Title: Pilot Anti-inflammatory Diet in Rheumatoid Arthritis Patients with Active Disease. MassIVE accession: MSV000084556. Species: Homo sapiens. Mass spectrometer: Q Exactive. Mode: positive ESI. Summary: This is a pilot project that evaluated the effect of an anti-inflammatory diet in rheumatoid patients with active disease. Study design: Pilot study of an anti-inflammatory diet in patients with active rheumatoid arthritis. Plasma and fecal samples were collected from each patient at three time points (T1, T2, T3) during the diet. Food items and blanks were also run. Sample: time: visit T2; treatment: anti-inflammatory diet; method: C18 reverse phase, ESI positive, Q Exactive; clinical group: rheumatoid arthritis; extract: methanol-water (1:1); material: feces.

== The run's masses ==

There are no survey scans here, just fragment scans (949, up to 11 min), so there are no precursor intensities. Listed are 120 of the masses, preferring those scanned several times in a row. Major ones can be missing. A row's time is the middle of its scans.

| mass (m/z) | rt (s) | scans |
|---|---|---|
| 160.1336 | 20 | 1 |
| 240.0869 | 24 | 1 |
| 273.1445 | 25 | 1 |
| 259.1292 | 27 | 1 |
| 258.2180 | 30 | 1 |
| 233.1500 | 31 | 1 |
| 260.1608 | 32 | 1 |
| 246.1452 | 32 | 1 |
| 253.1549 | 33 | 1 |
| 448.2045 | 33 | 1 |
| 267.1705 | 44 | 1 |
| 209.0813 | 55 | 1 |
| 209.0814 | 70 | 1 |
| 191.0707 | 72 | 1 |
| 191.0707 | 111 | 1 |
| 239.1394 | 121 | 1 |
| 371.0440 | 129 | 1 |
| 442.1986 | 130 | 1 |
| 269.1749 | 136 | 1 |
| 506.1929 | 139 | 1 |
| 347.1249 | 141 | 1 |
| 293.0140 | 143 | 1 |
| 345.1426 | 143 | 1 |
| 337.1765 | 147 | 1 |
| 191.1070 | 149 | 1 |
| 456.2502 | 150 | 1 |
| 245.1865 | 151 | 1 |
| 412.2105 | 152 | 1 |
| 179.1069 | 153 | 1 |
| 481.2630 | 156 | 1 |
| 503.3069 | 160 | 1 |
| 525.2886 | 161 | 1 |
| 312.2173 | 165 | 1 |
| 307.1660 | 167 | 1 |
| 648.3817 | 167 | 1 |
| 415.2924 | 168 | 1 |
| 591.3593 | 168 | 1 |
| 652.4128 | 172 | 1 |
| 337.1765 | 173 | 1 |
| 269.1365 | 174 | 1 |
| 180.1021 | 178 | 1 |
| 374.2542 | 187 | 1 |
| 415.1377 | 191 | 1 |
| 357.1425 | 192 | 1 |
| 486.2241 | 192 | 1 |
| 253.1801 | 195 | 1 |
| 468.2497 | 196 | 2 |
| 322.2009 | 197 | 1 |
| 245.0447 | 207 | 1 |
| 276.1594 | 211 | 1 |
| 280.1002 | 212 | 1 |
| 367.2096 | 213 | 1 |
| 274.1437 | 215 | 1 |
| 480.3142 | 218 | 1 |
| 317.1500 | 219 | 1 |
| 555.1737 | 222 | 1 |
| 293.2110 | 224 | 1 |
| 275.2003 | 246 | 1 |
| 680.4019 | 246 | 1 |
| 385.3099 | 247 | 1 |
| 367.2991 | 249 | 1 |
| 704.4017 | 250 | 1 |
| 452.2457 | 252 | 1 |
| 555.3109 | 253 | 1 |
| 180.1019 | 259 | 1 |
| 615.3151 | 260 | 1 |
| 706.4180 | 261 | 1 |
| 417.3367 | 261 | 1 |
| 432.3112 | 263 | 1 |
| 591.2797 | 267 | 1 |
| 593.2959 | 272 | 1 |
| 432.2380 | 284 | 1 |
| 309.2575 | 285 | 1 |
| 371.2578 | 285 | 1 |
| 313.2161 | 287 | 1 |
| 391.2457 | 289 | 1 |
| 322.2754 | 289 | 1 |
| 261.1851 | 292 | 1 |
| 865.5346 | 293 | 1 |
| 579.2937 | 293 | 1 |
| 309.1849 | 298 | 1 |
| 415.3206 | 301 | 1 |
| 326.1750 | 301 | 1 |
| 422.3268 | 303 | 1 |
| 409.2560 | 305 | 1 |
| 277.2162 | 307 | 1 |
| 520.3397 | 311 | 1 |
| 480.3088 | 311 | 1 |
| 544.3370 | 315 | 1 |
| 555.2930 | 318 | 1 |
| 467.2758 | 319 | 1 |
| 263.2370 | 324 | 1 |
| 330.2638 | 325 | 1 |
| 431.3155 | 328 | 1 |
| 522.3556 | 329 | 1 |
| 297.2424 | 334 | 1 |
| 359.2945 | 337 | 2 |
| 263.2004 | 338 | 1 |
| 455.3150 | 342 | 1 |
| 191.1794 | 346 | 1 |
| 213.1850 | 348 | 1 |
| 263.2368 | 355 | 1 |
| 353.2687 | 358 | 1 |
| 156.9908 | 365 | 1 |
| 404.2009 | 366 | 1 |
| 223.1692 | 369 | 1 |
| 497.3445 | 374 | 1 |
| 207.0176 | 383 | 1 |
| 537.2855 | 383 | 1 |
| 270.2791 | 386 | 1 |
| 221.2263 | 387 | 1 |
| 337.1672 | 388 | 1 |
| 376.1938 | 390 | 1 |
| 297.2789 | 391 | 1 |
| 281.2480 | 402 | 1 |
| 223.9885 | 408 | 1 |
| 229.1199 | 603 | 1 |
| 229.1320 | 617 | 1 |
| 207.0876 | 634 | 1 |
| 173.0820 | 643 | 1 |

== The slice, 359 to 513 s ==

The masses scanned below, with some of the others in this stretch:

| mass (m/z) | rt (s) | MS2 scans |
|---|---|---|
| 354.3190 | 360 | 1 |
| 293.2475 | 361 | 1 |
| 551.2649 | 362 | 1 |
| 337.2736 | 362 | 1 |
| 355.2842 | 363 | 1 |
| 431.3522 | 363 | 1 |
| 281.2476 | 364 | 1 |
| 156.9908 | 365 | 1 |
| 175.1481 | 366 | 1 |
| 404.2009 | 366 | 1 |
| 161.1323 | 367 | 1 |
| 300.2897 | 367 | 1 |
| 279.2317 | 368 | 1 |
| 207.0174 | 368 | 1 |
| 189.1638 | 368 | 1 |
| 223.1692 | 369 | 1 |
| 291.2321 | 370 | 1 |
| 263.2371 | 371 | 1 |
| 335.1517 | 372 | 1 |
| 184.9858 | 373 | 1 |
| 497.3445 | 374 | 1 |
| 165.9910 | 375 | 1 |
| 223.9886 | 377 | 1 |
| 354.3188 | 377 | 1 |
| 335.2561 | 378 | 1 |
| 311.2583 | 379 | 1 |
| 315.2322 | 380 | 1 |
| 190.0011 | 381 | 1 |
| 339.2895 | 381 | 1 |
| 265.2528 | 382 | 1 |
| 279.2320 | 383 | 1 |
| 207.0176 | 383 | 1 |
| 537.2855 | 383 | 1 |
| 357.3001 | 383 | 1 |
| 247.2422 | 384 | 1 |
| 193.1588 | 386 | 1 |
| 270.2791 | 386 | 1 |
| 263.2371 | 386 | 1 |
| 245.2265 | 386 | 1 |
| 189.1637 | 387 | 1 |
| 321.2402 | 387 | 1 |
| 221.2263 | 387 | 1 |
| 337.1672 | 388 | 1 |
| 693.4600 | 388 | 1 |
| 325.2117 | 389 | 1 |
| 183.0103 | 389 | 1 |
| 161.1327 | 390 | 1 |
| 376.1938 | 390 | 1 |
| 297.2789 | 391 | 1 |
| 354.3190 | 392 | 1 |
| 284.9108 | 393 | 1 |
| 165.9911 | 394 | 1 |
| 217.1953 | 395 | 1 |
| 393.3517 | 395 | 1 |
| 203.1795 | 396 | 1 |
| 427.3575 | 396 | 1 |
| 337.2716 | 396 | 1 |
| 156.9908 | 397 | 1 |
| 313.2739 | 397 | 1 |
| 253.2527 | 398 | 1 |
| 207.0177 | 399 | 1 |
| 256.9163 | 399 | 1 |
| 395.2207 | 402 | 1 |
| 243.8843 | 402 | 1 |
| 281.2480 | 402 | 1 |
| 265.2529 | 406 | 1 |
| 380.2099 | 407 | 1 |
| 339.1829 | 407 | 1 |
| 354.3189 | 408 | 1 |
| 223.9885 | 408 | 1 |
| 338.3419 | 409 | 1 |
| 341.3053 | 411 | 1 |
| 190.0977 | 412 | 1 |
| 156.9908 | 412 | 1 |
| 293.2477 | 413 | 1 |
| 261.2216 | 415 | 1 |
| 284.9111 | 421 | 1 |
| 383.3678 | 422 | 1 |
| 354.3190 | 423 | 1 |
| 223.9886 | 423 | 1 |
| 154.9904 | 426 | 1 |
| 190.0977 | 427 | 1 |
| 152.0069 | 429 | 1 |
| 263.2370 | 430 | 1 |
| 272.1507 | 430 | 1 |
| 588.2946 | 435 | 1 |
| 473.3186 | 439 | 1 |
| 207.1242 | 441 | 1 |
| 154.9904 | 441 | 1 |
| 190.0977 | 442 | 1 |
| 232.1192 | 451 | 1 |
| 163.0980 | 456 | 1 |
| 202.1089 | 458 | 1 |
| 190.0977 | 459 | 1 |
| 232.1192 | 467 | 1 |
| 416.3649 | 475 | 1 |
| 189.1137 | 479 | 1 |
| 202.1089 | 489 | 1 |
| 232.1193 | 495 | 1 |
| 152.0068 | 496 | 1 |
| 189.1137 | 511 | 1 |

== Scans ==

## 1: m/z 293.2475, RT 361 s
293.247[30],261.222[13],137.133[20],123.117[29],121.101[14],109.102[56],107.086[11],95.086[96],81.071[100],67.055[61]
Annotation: A weak lead: FA 18:3 methyl ester, C19H32O2, [M+H]+. Estimated probability 0.59.
Assigned peaks:
  67.055 = C5H7+
  81.071 = C6H9+
  95.086 = C7H11+ loss of C12H22O2
  107.086 = C8H11+ loss of C11H22O2
  109.102 = C8H13+ loss of C11H20O2
  121.101 = C9H13+ loss of C10H20O2
  123.117 = C9H15+ loss of C10H18O2
  137.133 = C10H17+ loss of C9H16O2
  261.222 = C18H29O+ loss of CH4O
  293.247 = C19H33O2+ (precursor)

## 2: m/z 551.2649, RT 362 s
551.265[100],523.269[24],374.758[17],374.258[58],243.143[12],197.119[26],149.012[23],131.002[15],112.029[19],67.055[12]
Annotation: Low-mass fragments fit 67.055 C5H7+.

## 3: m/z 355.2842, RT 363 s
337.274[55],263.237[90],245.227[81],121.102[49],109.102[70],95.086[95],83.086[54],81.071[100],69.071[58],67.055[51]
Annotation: Likely formula C21H38O4 ([M+H]+, ion C21H39O4+). Estimated probability 0.97.
Assigned peaks:
  67.055 = C5H7+
  69.071 = C5H9+
  81.071 = C6H9+
  83.086 = C6H11+
  95.086 = C7H11+
  109.102 = C8H13+
  121.102 = C9H13+
  245.227 = C18H29+
  263.237 = C18H31O+ loss of C3H8O3
  337.274 = C21H37O3+ loss of H2O

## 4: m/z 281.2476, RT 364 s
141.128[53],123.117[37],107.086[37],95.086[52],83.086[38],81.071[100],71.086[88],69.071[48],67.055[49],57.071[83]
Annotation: Ion formula C18H33O2+; adduct and structure open. Estimated probability 1.00.
Assigned peaks:
  57.071 = C4H9+
  67.055 = C5H7+
  69.071 = C5H9+
  71.086 = C5H11+
  81.071 = C6H9+
  83.086 = C6H11+ loss of C12H22O2
  95.086 = C7H11+ loss of C11H22O2
  107.086 = C8H11+ loss of C10H22O2
  123.117 = C9H15+ loss of C9H18O2
  141.128 = C9H17O+ loss of C9H16O

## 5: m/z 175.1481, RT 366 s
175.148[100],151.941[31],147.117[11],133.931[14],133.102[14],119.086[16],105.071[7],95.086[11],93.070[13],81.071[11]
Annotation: Ion formula C13H19+; adduct and structure open. Estimated probability 1.00.
Assigned peaks:
  81.071 = C6H9+ loss of C7H10
  93.070 = C7H9+ loss of C6H10
  95.086 = C7H11+ loss of C6H8
  105.071 = C8H9+ loss of C5H10
  119.086 = C9H11+ loss of C4H8
  133.102 = C10H13+ loss of C3H6
  147.117 = C11H15+ loss of C2H4
  175.148 = C13H19+ (precursor)

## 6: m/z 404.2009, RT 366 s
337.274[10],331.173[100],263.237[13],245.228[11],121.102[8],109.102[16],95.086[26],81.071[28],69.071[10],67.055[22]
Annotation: Low-mass fragments fit 121.102 C9H13+, 109.102 C8H13+, 95.086 C7H11+, 81.071 C6H9+, 67.055 C5H7+. Ranked ion formulas (unconfirmed): C21H30N3O3S+, score 0.36.

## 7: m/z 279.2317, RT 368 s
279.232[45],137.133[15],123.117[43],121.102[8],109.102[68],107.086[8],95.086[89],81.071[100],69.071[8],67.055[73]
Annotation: Ion formula C18H31O2+; adduct and structure open. Estimated probability 1.00. Likely class: Fatty Acyls.
Assigned peaks:
  67.055 = C5H7+
  69.071 = C5H9+
  81.071 = C6H9+ loss of C12H22O2
  95.086 = C7H11+ loss of C11H20O2
  107.086 = C8H11+ loss of C10H20O2
  109.102 = C8H13+ loss of C10H18O2
  121.102 = C9H13+ loss of C9H18O2
  123.117 = C9H15+ loss of C9H16O2
  137.133 = C10H17+ loss of C8H14O2
  279.232 = C18H31O2+ (precursor)

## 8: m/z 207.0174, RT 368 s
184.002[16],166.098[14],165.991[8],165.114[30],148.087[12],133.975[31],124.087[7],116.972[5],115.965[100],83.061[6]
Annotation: Low-mass fragments fit 83.061 C4H7N2+.

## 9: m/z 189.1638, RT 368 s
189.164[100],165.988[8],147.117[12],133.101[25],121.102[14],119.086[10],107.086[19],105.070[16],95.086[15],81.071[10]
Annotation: Ion formula C14H21+; adduct and structure open. Estimated probability 1.00.
Assigned peaks:
  81.071 = C6H9+ loss of C8H12
  95.086 = C7H11+ loss of C7H10
  105.070 = C8H9+ loss of C6H12
  107.086 = C8H11+ loss of C6H10
  119.086 = C9H11+ loss of C5H10
  121.102 = C9H13+ loss of C5H8
  133.101 = C10H13+ loss of C4H8
  147.117 = C11H15+ loss of C3H6
  189.164 = C14H21+ (precursor)

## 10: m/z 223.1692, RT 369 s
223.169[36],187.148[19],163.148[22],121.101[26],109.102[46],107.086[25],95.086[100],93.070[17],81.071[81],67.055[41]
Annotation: Ion formula C14H23O2+; adduct and structure open. Estimated probability 1.00.
Assigned peaks:
  67.055 = C5H7+ loss of C9H16O2
  81.071 = C6H9+ loss of C8H14O2
  93.070 = C7H9+ loss of C7H14O2
  95.086 = C7H11+ loss of C7H12O2
  107.086 = C8H11+ loss of C6H12O2
  109.102 = C8H13+ loss of C6H10O2
  121.101 = C9H13+ loss of C5H10O2
  163.148 = C12H19+ loss of C2H4O2
  187.148 = C14H19+ loss of 2 H2O
  223.169 = C14H23O2+ (precursor)

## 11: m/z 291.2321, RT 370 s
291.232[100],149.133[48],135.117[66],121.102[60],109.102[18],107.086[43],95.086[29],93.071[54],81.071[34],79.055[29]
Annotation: Ion formula C19H31O2+; adduct and structure open. Estimated probability 1.00.
Assigned peaks:
  79.055 = C6H7+
  81.071 = C6H9+
  93.071 = C7H9+ loss of C12H22O2
  95.086 = C7H11+ loss of C12H20O2
  107.086 = C8H11+ loss of C11H20O2
  109.102 = C8H13+ loss of C11H18O2
  121.102 = C9H13+ loss of C10H18O2
  135.117 = C10H15+ loss of C9H16O2
  149.133 = C11H17+ loss of C8H14O2
  291.232 = C19H31O2+ (precursor)

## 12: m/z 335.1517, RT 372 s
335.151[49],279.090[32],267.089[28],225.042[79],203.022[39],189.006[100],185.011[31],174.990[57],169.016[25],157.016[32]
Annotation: Likely nickel adduct ion: NiC16H27N3O+. Estimated probability 0.84.

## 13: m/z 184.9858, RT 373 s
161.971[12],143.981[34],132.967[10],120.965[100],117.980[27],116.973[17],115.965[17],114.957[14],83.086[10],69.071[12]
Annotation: Reads as inorganic or metal-containing ion. A better scan would help confirm this. Estimated probability 0.78.

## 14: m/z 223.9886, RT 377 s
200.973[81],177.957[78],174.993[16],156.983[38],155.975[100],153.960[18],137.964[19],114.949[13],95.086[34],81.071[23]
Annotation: Reads as inorganic or metal-containing ion. Estimated probability 0.80.

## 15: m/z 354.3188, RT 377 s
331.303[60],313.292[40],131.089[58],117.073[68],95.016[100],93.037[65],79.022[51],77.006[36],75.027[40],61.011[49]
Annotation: No annotation.

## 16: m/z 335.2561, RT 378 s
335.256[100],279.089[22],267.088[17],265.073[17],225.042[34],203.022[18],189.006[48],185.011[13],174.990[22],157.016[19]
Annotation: Ion formula C19H36NaO3+; adduct and structure open. Another ion of the same compound would help confirm this. Much of the strong signal is not assigned to this ion.

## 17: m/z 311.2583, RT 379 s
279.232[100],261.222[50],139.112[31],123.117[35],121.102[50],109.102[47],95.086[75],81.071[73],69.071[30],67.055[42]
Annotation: Ion formula C19H35O3+; adduct and structure open. Estimated probability 1.00.
Assigned peaks:
  67.055 = C5H7+
  69.071 = C5H9+
  81.071 = C6H9+
  95.086 = C7H11+
  109.102 = C8H13+
  121.102 = C9H13+ loss of C10H22O3
  123.117 = C9H15+ loss of C10H20O3
  139.112 = C9H15O+ loss of C10H20O2
  261.222 = C18H29O+
  279.232 = C18H31O2+ loss of CH4O

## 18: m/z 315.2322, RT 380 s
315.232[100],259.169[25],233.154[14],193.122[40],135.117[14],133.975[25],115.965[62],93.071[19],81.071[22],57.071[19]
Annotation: Ion formula C21H31O2+; adduct and structure open. Estimated probability 0.99.
Assigned peaks:
  57.071 = C4H9+
  81.071 = C6H9+
  93.071 = C7H9+
  135.117 = C10H15+ loss of C11H16O2
  193.122 = C12H17O2+ loss of C9H14
  233.154 = C15H21O2+ loss of C6H10
  259.169 = C17H23O2+ loss of C4H8
  315.232 = C21H31O2+ (precursor)

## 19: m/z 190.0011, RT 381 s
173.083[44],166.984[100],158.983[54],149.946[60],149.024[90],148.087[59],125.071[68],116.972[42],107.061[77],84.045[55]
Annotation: Not annotated.

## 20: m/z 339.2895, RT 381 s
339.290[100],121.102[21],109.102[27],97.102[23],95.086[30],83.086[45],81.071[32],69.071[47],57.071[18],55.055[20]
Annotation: Ion formula C21H39O3+; adduct and structure open. Estimated probability 1.00. Likely class: Glycerolipids.
Assigned peaks:
  55.055 = C4H7+
  57.071 = C4H9+
  69.071 = C5H9+
  81.071 = C6H9+
  83.086 = C6H11+
  95.086 = C7H11+
  97.102 = C7H13+
  109.102 = C8H13+
  121.102 = C9H13+
  339.290 = C21H39O3+ (precursor)

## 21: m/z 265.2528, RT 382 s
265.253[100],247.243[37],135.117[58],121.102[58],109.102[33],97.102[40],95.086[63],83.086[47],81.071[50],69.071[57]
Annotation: Ion formula C18H33O+; adduct and structure open. Estimated probability 1.00.
Assigned peaks:
  69.071 = C5H9+ loss of C13H24O
  81.071 = C6H9+ loss of C12H24O
  83.086 = C6H11+ loss of C12H22O
  95.086 = C7H11+ loss of C11H22O
  97.102 = C7H13+ loss of C11H20O
  109.102 = C8H13+ loss of C10H20O
  121.102 = C9H13+ loss of C9H20O
  135.117 = C10H15+ loss of C8H18O
  247.243 = C18H31+ loss of H2O
  265.253 = C18H33O+ (precursor)

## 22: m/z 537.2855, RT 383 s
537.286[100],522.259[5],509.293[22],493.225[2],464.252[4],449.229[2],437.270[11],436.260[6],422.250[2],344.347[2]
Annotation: Likely formula C33H36N4O3 ([M+H]+, ion C33H37N4O3+). Estimated probability 0.71.
Assigned peaks:
  422.250 = C30H32NO+ loss of C3H5N3O2
  437.270 = C29H33N4+ loss of C4H4O3
  493.225 = C30H29N4O3+ loss of C3H8
  509.293 = C32H37N4O2+ loss of CO
  537.286 = C33H37N4O3+ (precursor)
Ranked candidates for C33H36N4O3 [M+H]+:
  0.13 C=Cc1c(C)c2[nH]c1=CC1=NC(=Cc3[nH]c4c(c3C)C(=O)OC(=O)C4C3N=C(C=2)C(C)C3CCC)C(CC)=C1C
  0.10 C=Cc1c(C)c2cc3nc(c(C)c4nc(cc5[nH]c(cc1[nH]2)c(C)c5CC)C(C)=C4)C(CCC(=O)OC=O)C3C
  0.04 C=Cc1c2[nH]c(c1C)C=C1NC(=C3CC(=O)OC(=O)c4c3[nH]c(c4C)C=c3[nH]c(c(C)c3CC)=C2)C(CC)C1C
  0.73 none of these

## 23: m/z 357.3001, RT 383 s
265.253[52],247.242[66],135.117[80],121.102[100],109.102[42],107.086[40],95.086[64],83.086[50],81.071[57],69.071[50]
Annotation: Lipid MG 18:1 (C21H40O4, [M+H]+); chains and positions are not fixed. Estimated probability 0.98.
Assigned peaks:
  69.071 = C5H9+
  81.071 = C6H9+
  83.086 = C6H11+
  95.086 = C7H11+
  107.086 = C8H11+
  109.102 = C8H13+
  121.102 = C9H13+
  135.117 = C10H15+
  247.242 = C18H31+
  265.253 = C18H33O+ loss of C3H8O3

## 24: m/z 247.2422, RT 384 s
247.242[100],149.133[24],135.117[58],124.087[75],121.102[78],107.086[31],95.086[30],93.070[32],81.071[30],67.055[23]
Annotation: Ion formula C18H31+; adduct and structure open. Estimated probability 1.00.
Assigned peaks:
  67.055 = C5H7+ loss of C13H24
  81.071 = C6H9+ loss of C12H22
  93.070 = C7H9+ loss of C11H22
  95.086 = C7H11+ loss of C11H20
  107.086 = C8H11+ loss of C10H20
  121.102 = C9H13+ loss of C9H18
  135.117 = C10H15+ loss of C8H16
  149.133 = C11H17+ loss of C7H14
  247.242 = C18H31+ (precursor)

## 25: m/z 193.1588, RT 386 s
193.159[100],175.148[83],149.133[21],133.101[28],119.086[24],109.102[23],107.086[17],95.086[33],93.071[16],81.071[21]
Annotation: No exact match. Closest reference: 12-Hydroxy lauric acid, O=C(O)CCCCCCCCCCCO ([M+H-2H2O]+ 181.1587), shifted by +12.0000 (+C). (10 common, 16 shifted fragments) Ion formula C13H21O+.
Assigned peaks:
  81.071 = C6H9+ loss of C7H12O
  93.071 = C7H9+ loss of C6H12O
  95.086 = C7H11+ loss of C6H10O
  107.086 = C8H11+ loss of C5H10O
  109.102 = C8H13+ loss of C5H8O
  119.086 = C9H11+ loss of C4H10O
  133.101 = C10H13+ loss of C3H8O
  149.133 = C11H17+ loss of C2H4O
  175.148 = C13H19+ loss of H2O
  193.159 = C13H21O+ (precursor)

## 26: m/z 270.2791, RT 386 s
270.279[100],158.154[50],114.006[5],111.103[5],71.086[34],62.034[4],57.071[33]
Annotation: Likely formula C17H35NO ([M+H]+, ion C17H36NO+). Estimated probability 0.97.
Assigned peaks:
  57.071 = C4H9+
  71.086 = C5H11+ loss of C12H25NO
  158.154 = C9H20NO+ loss of C8H16
  270.279 = C17H36NO+ (precursor)
Ranked candidates for C17H35NO [M+H]+:
  0.28 N,N-bis(2-ethylhexyl)formamide, CCCCC(CC)CN(C=O)CC(CC)CCCC
  0.06 N,N-dioctylformamide, CCCCCCCCN(C=O)CCCCCCCC
  0.04 N-octylnonanamide, CCCCCCCCNC(=O)CCCCCCCC
  0.62 none of these

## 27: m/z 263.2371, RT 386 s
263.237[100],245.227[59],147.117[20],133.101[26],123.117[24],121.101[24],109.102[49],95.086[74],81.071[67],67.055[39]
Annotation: Ion formula C18H31O+; adduct and structure open. Estimated probability 1.00. Likely class: Fatty Acyls.
Assigned peaks:
  67.055 = C5H7+ loss of C13H24O
  81.071 = C6H9+ loss of C12H22O
  95.086 = C7H11+ loss of C11H20O
  109.102 = C8H13+ loss of C10H18O
  121.101 = C9H13+ loss of C9H18O
  123.117 = C9H15+ loss of C9H16O
  133.101 = C10H13+ loss of C8H18O
  147.117 = C11H15+ loss of C7H16O
  245.227 = C18H29+ loss of H2O
  263.237 = C18H31O+ (precursor)

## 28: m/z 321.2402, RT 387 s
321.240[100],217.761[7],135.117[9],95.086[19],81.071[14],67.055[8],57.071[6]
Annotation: Likely formula C18H34O3 ([M+Na]+, ion C18H34NaO3+). Estimated probability 0.75. Likely class: Fatty Acyls. Another ion of the same compound would help confirm this.
Assigned peaks:
  57.071 = C4H9+
  67.055 = C5H7+
  81.071 = C6H9+
  95.086 = C7H11+
  135.117 = C10H15+
  321.240 = C18H34NaO3+ (precursor)

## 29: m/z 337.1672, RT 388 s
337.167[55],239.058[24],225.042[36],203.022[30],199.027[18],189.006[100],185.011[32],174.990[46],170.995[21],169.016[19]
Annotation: Reads as metal adduct ion. Estimated probability 0.88.

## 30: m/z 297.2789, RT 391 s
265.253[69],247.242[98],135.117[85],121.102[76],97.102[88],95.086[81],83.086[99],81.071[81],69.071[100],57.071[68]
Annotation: A weak lead: FA 18:1 methyl ester, C19H36O2, [M+H]+. Estimated probability 0.65.
Assigned peaks:
  57.071 = C4H9+
  69.071 = C5H9+
  81.071 = C6H9+
  83.086 = C6H11+
  95.086 = C7H11+
  97.102 = C7H13+
  121.102 = C9H13+
  135.117 = C10H15+
  247.242 = C18H31+
  265.253 = C18H33O+ loss of CH4O

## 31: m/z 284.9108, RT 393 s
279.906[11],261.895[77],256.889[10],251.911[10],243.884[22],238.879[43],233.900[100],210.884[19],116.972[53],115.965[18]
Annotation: Reads as inorganic or metal-containing ion. Estimated probability 0.80.

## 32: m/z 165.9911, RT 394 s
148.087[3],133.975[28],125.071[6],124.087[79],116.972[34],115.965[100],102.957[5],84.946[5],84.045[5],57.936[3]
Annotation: Reads as inorganic or metal-containing ion. Estimated probability 0.80.

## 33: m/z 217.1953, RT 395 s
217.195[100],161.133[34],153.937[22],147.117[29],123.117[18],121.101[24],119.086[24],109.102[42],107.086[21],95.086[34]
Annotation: Ion formula C16H25+; adduct and structure open. Estimated probability 1.00.
Assigned peaks:
  95.086 = C7H11+ loss of C9H14
  107.086 = C8H11+ loss of C8H14
  109.102 = C8H13+ loss of C8H12
  119.086 = C9H11+ loss of C7H14
  121.101 = C9H13+ loss of C7H12
  123.117 = C9H15+ loss of C7H10
  147.117 = C11H15+ loss of C5H10
  161.133 = C12H17+ loss of C4H8
  217.195 = C16H25+ (precursor)

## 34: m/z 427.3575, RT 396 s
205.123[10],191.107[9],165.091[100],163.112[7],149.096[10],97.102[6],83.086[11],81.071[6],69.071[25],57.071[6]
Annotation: Ion formula C29H47O2+; adduct and structure open. Estimated probability 0.99.
Assigned peaks:
  57.071 = C4H9+
  69.071 = C5H9+
  81.071 = C6H9+
  83.086 = C6H11+
  97.102 = C7H13+
  149.096 = C10H13O+
  163.112 = C11H15O+
  165.091 = C10H13O2+
  191.107 = C12H15O2+
  205.123 = C13H17O2+

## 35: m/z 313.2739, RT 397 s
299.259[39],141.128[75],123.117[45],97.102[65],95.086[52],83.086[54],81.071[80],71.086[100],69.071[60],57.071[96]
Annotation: Ion formula C19H37O3+; adduct and structure open. Estimated probability 1.00. Likely class: Fatty Acyls.
Assigned peaks:
  57.071 = C4H9+
  69.071 = C5H9+
  71.086 = C5H11+
  81.071 = C6H9+
  83.086 = C6H11+
  95.086 = C7H11+
  97.102 = C7H13+
  123.117 = C9H15+ loss of C10H22O3
  141.128 = C9H17O+ loss of C10H20O2
  299.259 = C18H35O3+ loss of CH2

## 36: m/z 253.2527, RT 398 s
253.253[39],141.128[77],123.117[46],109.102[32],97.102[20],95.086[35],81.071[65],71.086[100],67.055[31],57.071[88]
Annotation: Ion formula C17H33O+; adduct and structure open. Estimated probability 1.00. Likely class: Fatty Acyls.
Assigned peaks:
  57.071 = C4H9+ loss of C13H24O
  67.055 = C5H7+ loss of C12H26O
  71.086 = C5H11+ loss of C12H22O
  81.071 = C6H9+ loss of C11H24O
  95.086 = C7H11+ loss of C10H22O
  97.102 = C7H13+ loss of C10H20O
  109.102 = C8H13+ loss of C9H20O
  123.117 = C9H15+ loss of C8H18O
  141.128 = C9H17O+ loss of C8H16
  253.253 = C17H33O+ (precursor)

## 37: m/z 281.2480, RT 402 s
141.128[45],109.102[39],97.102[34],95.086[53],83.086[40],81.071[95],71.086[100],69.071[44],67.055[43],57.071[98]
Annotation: Ion formula C18H33O2+; adduct and structure open. Estimated probability 1.00. Likely class: Fatty Acyls.
Assigned peaks:
  57.071 = C4H9+
  67.055 = C5H7+
  69.071 = C5H9+
  71.086 = C5H11+
  81.071 = C6H9+
  83.086 = C6H11+ loss of C12H22O2
  95.086 = C7H11+ loss of C11H22O2
  97.102 = C7H13+ loss of C11H20O2
  109.102 = C8H13+ loss of C10H20O2
  141.128 = C9H17O+ loss of C9H16O

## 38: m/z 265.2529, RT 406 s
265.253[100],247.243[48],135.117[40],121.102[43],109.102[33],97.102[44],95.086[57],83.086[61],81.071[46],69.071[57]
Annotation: FA 18:1, C18H34O2, [M+H-H2O]+ (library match).
Assigned peaks:
  69.071 = C5H9+ loss of C13H24O
  81.071 = C6H9+ loss of C12H24O
  83.086 = C6H11+ loss of C12H22O
  95.086 = C7H11+ loss of C11H22O
  97.102 = C7H13+ loss of C11H20O
  109.102 = C8H13+ loss of C10H20O
  121.102 = C9H13+ loss of C9H20O
  135.117 = C10H15+ loss of C8H18O
  247.243 = C18H31+ loss of H2O
  265.253 = C18H33O+ (precursor)

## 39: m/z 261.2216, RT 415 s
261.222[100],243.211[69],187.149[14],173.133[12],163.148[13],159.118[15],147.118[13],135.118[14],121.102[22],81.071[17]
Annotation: Ion formula C18H29O+; adduct and structure open. Estimated probability 1.00. Likely class: Fatty Acyls.
Assigned peaks:
  81.071 = C6H9+ loss of C12H20O
  121.102 = C9H13+ loss of C9H16O
  135.118 = C10H15+ loss of C8H14O
  147.118 = C11H15+ loss of C7H14O
  159.118 = C12H15+ loss of C6H14O
  163.148 = C12H19+ loss of C6H10O
  173.133 = C13H17+ loss of C5H12O
  187.149 = C14H19+ loss of C4H10O
  243.211 = C18H27+ loss of H2O
  261.222 = C18H29O+ (precursor)

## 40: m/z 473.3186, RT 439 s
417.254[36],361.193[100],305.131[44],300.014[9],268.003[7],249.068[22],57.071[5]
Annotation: Likely formula C29H45O3P ([M+H]+, ion C29H46O3P+). Estimated probability 0.91. Likely class: Benzene and substituted derivatives.
Assigned peaks:
  57.071 = C4H9+
  249.068 = C13H14O3P+
  305.131 = C17H22O3P+ loss of C12H24
  361.193 = C21H30O3P+ loss of C8H16
Ranked candidates for C29H45O3P [M+H]+:
  0.25 CC(C)(C)c1ccc(OP(C)(=O)Oc2ccc(C(C)(C)C)cc2C(C)(C)C)c(C(C)(C)C)c1
  0.14 bis(2,4-ditert-butylphenyl) methyl phosphite, COP(Oc1ccc(C(C)(C)C)cc1C(C)(C)C)Oc1ccc(C(C)(C)C)cc1C(C)(C)C
  0.11 Cc1cc(C(C)(C)C)c(OP(O)Oc2ccc(C(C)(C)C)cc2C(C)(C)C)c(C(C)(C)C)c1
  0.50 none of these

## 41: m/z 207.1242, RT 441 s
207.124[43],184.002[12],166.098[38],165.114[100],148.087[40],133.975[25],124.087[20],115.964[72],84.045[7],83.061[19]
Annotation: Ion formula C10H15N4O+; adduct and structure open. Estimated probability 0.95.
Assigned peaks:
  83.061 = C4H7N2+ loss of C6H8N2O
  84.045 = C4H6NO+ loss of C6H9N3
  124.087 = C6H10N3+ loss of C4H5NO
  148.087 = C8H10N3+ loss of C2H5NO
  165.114 = C8H13N4+ loss of C2H2O
  166.098 = C8H12N3O+ loss of C2H3N
  207.124 = C10H15N4O+ (precursor)

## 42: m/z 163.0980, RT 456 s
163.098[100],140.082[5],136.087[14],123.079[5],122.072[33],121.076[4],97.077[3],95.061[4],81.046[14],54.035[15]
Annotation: Ion formula C8H11N4+; adduct and structure open. Estimated probability 1.00.
Assigned peaks:
  54.035 = C3H4N+ loss of C5H7N3
  81.046 = C4H5N2+ loss of C4H6N2
  95.061 = C5H7N2+ loss of C3H4N2
  97.077 = C5H9N2+ loss of C3H2N2
  121.076 = C7H9N2+ loss of CH2N2
  122.072 = C6H8N3+ loss of C2H3N
  123.079 = C6H9N3+•
  136.087 = C7H10N3+ loss of HCN
  163.098 = C8H11N4+ (precursor)

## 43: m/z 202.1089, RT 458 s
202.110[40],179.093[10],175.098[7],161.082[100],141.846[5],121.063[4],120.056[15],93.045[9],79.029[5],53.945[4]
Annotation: Ion formula C10H12N5+; adduct and structure open. Estimated probability 1.00.
Assigned peaks:
  79.029 = C4H3N2+ loss of C6H9N3
  93.045 = C5H5N2+ loss of C5H7N3
  120.056 = C6H6N3+ loss of C4H6N2
  161.082 = C8H9N4+ loss of C2H3N
  175.098 = C9H11N4+ loss of HCN
  202.110 = C10H12N5+ (precursor)

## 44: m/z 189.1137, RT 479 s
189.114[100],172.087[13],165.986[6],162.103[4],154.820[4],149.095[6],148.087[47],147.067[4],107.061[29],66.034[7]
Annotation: Ion formula C10H13N4+; adduct and structure open. Estimated probability 0.99.
Assigned peaks:
  66.034 = C4H4N+ loss of C6H9N3
  107.061 = C6H7N2+ loss of C4H6N2
  147.067 = C7H7N4+ loss of C3H6
  148.087 = C8H10N3+ loss of C2H3N
  149.095 = C8H11N3+•
  162.103 = C9H12N3+ loss of HCN
  172.087 = C10H10N3+ loss of NH3
  189.114 = C10H13N4+ (precursor)

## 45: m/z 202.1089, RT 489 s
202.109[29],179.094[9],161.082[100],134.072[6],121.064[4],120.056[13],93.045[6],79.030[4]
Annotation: Ion formula C10H12N5+; adduct and structure open. Estimated probability 0.99.
Assigned peaks:
  79.030 = C4H3N2+ loss of C6H9N3
  93.045 = C5H5N2+ loss of C5H7N3
  120.056 = C6H6N3+ loss of C4H6N2
  134.072 = C7H8N3+ loss of C3H4N2
  161.082 = C8H9N4+ loss of C2H3N
  202.109 = C10H12N5+ (precursor)

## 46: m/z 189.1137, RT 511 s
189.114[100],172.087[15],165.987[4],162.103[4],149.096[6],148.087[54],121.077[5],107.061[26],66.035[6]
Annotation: Ion formula C10H13N4+; adduct and structure open. Estimated probability 0.99.
Assigned peaks:
  66.035 = C4H4N+ loss of C6H9N3
  107.061 = C6H7N2+ loss of C4H6N2
  121.077 = C7H9N2+ loss of C3H4N2
  148.087 = C8H10N3+ loss of C2H3N
  149.096 = C8H11N3+•
  162.103 = C9H12N3+ loss of HCN
  172.087 = C10H10N3+ loss of NH3
  189.114 = C10H13N4+ (precursor)

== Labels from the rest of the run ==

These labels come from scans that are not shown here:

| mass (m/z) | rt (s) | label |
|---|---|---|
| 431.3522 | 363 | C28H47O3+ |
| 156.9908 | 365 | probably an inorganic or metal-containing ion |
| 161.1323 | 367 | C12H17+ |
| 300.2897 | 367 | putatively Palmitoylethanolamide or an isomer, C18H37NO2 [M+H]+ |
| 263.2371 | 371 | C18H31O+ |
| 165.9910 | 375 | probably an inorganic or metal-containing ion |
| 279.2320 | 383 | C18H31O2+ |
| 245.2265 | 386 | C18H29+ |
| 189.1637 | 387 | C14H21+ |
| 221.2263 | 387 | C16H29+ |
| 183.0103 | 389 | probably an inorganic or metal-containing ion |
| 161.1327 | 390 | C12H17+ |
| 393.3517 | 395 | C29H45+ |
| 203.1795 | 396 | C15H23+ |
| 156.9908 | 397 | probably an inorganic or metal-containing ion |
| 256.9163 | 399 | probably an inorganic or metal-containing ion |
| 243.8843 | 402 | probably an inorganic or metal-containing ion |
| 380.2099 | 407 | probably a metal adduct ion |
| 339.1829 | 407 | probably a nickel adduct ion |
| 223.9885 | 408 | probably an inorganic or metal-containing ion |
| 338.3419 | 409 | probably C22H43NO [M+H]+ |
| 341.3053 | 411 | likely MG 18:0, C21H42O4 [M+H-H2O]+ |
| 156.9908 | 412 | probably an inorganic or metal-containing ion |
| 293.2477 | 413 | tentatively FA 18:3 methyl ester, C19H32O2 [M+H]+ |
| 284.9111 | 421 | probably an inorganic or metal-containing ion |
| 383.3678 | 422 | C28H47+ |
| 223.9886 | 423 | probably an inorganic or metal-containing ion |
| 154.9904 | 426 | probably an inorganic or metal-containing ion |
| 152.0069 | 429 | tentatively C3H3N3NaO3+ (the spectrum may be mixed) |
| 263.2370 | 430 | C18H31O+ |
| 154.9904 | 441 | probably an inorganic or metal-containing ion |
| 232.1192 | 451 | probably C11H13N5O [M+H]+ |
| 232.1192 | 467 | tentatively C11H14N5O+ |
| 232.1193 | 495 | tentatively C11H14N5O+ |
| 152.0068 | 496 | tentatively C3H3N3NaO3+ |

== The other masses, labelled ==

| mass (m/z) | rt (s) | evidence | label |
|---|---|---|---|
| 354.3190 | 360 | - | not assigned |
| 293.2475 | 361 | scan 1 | tentatively FA 18:3 methyl ester, C19H32O2 [M+H]+ |
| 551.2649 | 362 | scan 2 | not assigned |
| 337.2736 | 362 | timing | probably [M+H-H2O]+ of the molecule that gives 355.2842 (C21H38O4) |
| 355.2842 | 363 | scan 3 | probably C21H38O4 [M+H]+ |
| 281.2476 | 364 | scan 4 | C18H33O2+ |
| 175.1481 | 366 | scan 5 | C13H19+ |
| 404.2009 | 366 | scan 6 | not assigned |
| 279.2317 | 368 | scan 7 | C18H31O2+ |
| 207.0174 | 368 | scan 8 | not assigned |
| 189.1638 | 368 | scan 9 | C14H21+ |
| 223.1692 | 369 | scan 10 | C14H23O2+ |
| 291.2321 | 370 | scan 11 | C19H31O2+ |
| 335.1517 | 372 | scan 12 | probably a nickel adduct ion |
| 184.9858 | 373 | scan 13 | probably an inorganic or metal-containing ion |
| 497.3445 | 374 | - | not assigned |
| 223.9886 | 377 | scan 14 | probably an inorganic or metal-containing ion |
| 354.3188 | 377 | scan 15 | not assigned |
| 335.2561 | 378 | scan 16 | probably C19H36NaO3+ (the spectrum may be mixed) |
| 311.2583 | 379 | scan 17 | C19H35O3+ |
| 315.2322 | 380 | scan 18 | C21H31O2+ |
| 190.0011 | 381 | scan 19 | not assigned |
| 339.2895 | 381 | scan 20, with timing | probably [M+H-H2O]+ of the molecule that gives 357.3001 (MG 18:1) |
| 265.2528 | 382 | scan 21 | C18H33O+ |
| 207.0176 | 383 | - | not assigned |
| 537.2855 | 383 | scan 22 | probably C33H36N4O3 [M+H]+ |
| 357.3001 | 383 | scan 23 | MG 18:1, C21H40O4 [M+H]+ |
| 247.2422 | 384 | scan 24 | C18H31+ |
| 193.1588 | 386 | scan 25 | C13H21O+ |
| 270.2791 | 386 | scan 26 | probably C17H35NO [M+H]+ |
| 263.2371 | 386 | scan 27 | C18H31O+ |
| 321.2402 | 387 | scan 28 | probably C18H34O3 [M+Na]+ |
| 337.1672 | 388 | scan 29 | probably a metal adduct ion |
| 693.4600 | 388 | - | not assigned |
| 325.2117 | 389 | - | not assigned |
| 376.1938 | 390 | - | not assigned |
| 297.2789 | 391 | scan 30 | tentatively FA 18:1 methyl ester, C19H36O2 [M+H]+ |
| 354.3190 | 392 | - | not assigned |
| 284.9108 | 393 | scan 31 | probably an inorganic or metal-containing ion |
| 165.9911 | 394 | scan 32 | probably an inorganic or metal-containing ion |
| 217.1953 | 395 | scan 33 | C16H25+ |
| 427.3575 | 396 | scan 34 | C29H47O2+ |
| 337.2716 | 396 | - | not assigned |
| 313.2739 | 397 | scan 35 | C19H37O3+ |
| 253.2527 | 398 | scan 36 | C17H33O+ |
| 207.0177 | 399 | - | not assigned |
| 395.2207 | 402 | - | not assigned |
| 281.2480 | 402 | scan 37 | C18H33O2+ |
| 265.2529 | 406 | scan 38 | putatively FA 18:1, C18H34O2 [M+H-H2O]+ |
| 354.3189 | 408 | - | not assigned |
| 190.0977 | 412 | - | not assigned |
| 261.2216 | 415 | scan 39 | C18H29O+ |
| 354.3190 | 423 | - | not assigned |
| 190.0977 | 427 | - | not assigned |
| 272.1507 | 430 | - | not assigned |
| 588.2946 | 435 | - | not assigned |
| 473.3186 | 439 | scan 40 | probably C29H45O3P [M+H]+ |
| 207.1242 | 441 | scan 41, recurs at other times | C10H15N4O+ (perhaps background, or a peak's tail) |
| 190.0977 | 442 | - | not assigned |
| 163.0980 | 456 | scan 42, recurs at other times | C8H11N4+ (perhaps background, or a peak's tail) |
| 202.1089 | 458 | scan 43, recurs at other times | C10H12N5+ (perhaps background, or a peak's tail) |
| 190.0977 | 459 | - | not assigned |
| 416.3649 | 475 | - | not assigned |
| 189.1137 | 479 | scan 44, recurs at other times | C10H13N4+ (perhaps background, or a peak's tail) |
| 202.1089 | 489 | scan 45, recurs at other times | C10H12N5+ (perhaps background, or a peak's tail) |
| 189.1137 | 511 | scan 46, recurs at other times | C10H13N4+ (perhaps background, or a peak's tail) |

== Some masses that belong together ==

- At 363 s, 2 masses probably come from one molecule, C21H38O4: 355.2842 [M+H]+ and 337.2736 [M+H-H2O]+.
- At 383 s, 2 masses probably come from one molecule, MG 18:1 (C21H40O4): 357.3001 [M+H]+ and 339.2895 [M+H-H2O]+.